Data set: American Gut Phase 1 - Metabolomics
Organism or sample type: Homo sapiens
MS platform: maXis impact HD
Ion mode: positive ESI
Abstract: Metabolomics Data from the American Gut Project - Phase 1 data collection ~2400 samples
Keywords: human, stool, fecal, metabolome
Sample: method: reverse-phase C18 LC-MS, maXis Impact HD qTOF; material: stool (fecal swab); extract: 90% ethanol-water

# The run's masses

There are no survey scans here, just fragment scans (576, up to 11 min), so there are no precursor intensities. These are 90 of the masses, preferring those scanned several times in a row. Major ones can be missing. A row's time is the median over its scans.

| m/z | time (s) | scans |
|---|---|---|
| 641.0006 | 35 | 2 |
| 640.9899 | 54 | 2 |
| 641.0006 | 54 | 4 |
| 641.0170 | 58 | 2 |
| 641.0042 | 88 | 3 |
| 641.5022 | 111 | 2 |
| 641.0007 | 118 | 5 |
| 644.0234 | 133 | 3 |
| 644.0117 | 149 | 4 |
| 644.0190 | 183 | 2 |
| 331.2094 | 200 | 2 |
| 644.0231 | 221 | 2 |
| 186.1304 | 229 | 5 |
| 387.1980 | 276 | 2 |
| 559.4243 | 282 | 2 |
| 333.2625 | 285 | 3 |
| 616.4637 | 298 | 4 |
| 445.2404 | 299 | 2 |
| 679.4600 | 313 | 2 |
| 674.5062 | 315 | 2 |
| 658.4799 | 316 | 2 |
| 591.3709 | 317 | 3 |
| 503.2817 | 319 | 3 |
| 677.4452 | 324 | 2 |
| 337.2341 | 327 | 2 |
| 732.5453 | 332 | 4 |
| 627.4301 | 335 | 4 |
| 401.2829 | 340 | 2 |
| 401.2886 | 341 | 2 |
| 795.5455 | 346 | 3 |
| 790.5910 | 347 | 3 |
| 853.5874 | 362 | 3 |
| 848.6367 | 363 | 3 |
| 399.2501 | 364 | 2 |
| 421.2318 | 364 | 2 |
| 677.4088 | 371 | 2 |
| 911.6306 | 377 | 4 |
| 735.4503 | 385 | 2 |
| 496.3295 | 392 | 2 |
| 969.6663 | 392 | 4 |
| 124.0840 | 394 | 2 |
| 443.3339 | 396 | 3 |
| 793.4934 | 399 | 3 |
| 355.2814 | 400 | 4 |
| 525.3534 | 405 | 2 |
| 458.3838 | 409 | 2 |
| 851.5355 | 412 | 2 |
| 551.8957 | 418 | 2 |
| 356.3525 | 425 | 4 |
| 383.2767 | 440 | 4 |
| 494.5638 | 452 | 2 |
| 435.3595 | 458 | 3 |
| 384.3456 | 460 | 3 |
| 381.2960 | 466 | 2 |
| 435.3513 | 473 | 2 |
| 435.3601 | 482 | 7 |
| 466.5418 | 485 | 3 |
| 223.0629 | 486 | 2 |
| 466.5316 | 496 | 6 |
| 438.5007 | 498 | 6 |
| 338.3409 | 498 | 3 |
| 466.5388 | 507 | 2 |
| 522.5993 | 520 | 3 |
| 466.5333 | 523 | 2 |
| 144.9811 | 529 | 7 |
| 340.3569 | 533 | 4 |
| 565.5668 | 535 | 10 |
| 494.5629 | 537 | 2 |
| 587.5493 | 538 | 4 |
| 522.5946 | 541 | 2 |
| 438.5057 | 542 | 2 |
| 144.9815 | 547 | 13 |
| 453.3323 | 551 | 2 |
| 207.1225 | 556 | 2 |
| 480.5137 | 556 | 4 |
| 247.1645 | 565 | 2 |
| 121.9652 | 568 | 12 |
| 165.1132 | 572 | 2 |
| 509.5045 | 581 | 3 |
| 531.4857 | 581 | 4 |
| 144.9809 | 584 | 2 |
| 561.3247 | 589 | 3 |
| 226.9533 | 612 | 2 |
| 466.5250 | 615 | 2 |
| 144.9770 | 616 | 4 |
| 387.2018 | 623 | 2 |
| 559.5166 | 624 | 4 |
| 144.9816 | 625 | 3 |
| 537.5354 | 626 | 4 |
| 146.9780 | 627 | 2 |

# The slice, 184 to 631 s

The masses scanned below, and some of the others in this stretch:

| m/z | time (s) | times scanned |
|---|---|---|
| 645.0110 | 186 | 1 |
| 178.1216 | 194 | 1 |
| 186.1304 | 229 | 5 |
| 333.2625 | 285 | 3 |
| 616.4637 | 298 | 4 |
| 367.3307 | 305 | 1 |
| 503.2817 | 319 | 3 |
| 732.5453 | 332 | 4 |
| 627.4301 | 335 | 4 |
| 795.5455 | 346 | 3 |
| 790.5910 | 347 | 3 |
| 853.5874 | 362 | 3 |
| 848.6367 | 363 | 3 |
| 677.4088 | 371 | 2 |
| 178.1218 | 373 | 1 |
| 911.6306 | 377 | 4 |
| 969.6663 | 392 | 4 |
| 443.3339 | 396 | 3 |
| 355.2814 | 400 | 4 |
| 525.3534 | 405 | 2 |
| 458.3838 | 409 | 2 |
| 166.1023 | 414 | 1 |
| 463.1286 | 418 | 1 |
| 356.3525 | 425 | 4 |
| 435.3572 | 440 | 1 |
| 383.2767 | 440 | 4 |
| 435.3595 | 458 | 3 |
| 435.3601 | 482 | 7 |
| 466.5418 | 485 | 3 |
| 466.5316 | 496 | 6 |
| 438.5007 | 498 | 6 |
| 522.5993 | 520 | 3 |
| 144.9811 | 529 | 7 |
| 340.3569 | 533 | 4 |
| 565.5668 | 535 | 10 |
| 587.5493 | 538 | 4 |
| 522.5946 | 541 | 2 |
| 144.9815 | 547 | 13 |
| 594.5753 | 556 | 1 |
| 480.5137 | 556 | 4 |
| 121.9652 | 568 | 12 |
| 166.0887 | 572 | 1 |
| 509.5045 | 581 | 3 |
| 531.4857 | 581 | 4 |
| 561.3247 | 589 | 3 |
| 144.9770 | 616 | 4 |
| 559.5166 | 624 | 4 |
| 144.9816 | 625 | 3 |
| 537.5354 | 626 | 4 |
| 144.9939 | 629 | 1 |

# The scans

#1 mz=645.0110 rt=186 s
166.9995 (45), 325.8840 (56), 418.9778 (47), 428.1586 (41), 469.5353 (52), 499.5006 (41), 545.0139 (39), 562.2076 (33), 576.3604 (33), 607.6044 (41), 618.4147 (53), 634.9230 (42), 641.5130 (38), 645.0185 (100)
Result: Reads as inorganic or metal-containing ion.

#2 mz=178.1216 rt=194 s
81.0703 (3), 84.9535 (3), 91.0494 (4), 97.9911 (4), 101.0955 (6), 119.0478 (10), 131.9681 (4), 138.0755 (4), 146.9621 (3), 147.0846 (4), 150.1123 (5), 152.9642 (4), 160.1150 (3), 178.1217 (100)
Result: Ion formula C11H16NO+; adduct and structure open. This scan alone may not settle the call.

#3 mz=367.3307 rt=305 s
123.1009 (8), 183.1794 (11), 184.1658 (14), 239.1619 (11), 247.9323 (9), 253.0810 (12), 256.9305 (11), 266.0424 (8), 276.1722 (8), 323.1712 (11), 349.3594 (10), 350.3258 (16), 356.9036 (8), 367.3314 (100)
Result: Tentative composition C22H43N2O2+. This scan alone may not settle the call.

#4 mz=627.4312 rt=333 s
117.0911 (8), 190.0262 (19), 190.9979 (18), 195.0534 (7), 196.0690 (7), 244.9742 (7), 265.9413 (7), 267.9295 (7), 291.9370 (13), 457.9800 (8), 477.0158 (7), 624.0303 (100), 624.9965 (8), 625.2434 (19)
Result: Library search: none. No confident formula. Fragments with one fitting formula: 117.0911 C6H13O2+.

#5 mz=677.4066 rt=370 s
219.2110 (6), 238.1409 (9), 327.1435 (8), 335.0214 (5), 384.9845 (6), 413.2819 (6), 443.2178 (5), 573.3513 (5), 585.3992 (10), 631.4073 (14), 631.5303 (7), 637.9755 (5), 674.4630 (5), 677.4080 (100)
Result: Tentative composition C34H61O13+. This scan alone may not settle the call.

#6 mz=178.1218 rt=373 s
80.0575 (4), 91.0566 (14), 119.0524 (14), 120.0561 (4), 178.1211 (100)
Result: Tentative composition C11H16NO+.

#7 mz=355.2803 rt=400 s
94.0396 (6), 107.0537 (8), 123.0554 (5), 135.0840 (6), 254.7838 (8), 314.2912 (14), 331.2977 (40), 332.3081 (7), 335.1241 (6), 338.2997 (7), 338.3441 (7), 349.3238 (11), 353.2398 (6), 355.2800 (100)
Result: Tentative composition C19H40NaO4+. Another ion of the same compound would help confirm this.

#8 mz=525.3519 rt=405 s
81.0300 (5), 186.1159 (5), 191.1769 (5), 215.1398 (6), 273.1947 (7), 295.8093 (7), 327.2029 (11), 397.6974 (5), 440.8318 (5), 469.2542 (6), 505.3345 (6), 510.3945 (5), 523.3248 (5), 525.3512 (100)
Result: Tentative composition C31H50NaO5+. Another ion of the same compound would help confirm this.

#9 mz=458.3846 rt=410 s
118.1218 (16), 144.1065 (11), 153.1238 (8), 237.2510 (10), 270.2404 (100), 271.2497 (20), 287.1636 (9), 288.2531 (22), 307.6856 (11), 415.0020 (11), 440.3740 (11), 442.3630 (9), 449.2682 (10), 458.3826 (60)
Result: Tentative composition C26H52NO5+.

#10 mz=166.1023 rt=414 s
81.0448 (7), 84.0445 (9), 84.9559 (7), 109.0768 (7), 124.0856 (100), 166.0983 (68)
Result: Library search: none. No confident formula.

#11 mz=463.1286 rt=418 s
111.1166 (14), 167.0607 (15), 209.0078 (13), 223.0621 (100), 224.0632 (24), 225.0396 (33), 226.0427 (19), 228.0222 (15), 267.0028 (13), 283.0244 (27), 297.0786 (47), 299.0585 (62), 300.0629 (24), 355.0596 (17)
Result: Reads as siloxane background ion.

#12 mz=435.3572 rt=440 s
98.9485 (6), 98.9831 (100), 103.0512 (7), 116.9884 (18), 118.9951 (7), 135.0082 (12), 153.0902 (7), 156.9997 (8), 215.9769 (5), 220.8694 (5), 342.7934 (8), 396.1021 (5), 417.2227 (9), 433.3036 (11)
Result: [M+H]+ of C24H51O4P; best candidate, uncertain: Tris(2-ethylhexyl)phosphate, CCCCC(CC)COP(=O)(OCC(CC)CCCC)OCC(CC)CCCC. Class: Organic phosphoric acids and derivatives. This scan alone may not settle the call.
Chance of each structure for C24H51O4P [M+H]+:
  Tris(2-ethylhexyl)phosphate, CCCCC(CC)COP(=O)(OCC(CC)CCCC)OCC(CC)CCCC: 0.61
  dodecyl dihexyl phosphate, CCCCCCCCCCCCOP(=O)(OCCCCCC)OCCCCCC: 0.04
  not listed: 0.35
Peak assignments:
  98.9831 H4O4P+

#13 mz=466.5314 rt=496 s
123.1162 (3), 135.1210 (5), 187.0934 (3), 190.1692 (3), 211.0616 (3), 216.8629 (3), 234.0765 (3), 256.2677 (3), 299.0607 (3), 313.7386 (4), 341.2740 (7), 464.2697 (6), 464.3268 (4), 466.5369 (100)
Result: Tentative composition C32H68N+. This scan alone may not settle the call.

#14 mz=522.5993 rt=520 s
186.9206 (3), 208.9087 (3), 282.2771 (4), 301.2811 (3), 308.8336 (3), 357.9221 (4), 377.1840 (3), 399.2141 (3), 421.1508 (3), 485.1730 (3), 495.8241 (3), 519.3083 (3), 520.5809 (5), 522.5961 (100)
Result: Tentative composition C36H76N+. This scan alone may not settle the call.

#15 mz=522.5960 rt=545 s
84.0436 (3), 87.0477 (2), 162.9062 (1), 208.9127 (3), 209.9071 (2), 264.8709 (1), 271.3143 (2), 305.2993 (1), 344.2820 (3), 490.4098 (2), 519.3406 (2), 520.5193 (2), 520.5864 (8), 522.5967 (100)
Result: Tentative composition C36H76N+. This scan alone may not settle the call.

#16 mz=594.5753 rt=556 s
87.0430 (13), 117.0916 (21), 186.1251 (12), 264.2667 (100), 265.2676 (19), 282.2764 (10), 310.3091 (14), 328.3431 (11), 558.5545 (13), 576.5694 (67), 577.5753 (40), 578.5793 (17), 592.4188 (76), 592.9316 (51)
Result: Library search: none. No confident formula. Neutral losses: 2 H2O to 558.5545. Fragments with one fitting formula: 117.0916 C6H13O2+, 87.0430 C4H7O2+.

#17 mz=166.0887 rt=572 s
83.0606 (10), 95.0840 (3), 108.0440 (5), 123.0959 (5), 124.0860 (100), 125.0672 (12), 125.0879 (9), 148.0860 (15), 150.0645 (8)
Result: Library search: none. No confident formula.

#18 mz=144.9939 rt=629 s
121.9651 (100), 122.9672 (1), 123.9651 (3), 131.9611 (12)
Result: Reads as inorganic or metal-containing ion.

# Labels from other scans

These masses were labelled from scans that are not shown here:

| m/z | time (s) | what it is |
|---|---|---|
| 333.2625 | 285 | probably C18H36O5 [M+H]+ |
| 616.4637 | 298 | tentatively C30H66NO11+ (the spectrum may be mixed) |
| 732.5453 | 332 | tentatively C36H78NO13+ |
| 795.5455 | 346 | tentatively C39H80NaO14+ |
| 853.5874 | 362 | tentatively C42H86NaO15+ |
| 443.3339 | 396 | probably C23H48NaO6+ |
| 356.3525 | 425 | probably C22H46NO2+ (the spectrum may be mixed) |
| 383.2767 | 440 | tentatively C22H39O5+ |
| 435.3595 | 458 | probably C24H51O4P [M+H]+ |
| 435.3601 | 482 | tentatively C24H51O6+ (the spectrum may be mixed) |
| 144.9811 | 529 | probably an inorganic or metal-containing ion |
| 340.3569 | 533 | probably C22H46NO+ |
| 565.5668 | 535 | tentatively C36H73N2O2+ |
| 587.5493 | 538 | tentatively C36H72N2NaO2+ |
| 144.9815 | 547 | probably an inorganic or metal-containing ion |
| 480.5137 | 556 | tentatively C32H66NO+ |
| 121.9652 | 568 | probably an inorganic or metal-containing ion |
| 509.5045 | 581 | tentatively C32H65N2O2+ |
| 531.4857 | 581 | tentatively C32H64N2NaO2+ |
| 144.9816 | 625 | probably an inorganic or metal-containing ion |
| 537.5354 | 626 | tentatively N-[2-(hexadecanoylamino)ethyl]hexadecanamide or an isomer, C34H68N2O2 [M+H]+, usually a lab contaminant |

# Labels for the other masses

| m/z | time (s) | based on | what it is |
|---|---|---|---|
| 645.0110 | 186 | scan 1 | probably an inorganic or metal-containing ion |
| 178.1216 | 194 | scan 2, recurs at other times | probably C11H16NO+ (perhaps background, or a peak's tail) |
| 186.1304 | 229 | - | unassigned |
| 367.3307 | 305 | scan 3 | tentatively C22H43N2O2+ |
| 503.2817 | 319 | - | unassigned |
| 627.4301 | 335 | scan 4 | unassigned |
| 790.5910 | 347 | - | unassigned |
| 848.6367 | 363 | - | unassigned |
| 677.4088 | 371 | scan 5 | tentatively C34H61O13+ |
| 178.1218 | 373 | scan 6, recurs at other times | tentatively C11H16NO+ (perhaps background, or a peak's tail) |
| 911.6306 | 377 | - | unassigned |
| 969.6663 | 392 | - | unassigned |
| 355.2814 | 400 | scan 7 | tentatively C19H40NaO4+ |
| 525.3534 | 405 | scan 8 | tentatively C31H50NaO5+ |
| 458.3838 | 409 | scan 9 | tentatively C26H52NO5+ |
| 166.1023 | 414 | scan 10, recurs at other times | unassigned (perhaps background, or a peak's tail) |
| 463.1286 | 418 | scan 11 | probably a siloxane background ion |
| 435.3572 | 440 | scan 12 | tentatively Tris(2-ethylhexyl)phosphate, C24H51O4P [M+H]+, usually a lab contaminant |
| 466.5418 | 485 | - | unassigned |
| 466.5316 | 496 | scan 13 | tentatively C32H68N+ |
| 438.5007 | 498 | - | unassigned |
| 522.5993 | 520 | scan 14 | tentatively C36H76N+ |
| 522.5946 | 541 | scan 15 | tentatively C36H76N+ |
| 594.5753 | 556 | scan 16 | unassigned |
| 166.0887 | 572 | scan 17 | unassigned |
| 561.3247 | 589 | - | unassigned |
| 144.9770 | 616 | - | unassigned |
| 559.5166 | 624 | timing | probably [M+Na]+ of the molecule that gives 537.5354 (tentatively N-[2-(hexadecanoylamino)ethyl]hexadecanamide or an isomer), usually a lab contaminant |
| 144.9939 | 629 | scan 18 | probably an inorganic or metal-containing ion |

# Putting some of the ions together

- At 626 s, 2 masses probably come from one molecule, tentatively N-[2-(hexadecanoylamino)ethyl]hexadecanamide or an isomer (C34H68N2O2), usually a lab contaminant: 537.5354 [M+H]+ and 559.5166 [M+Na]+.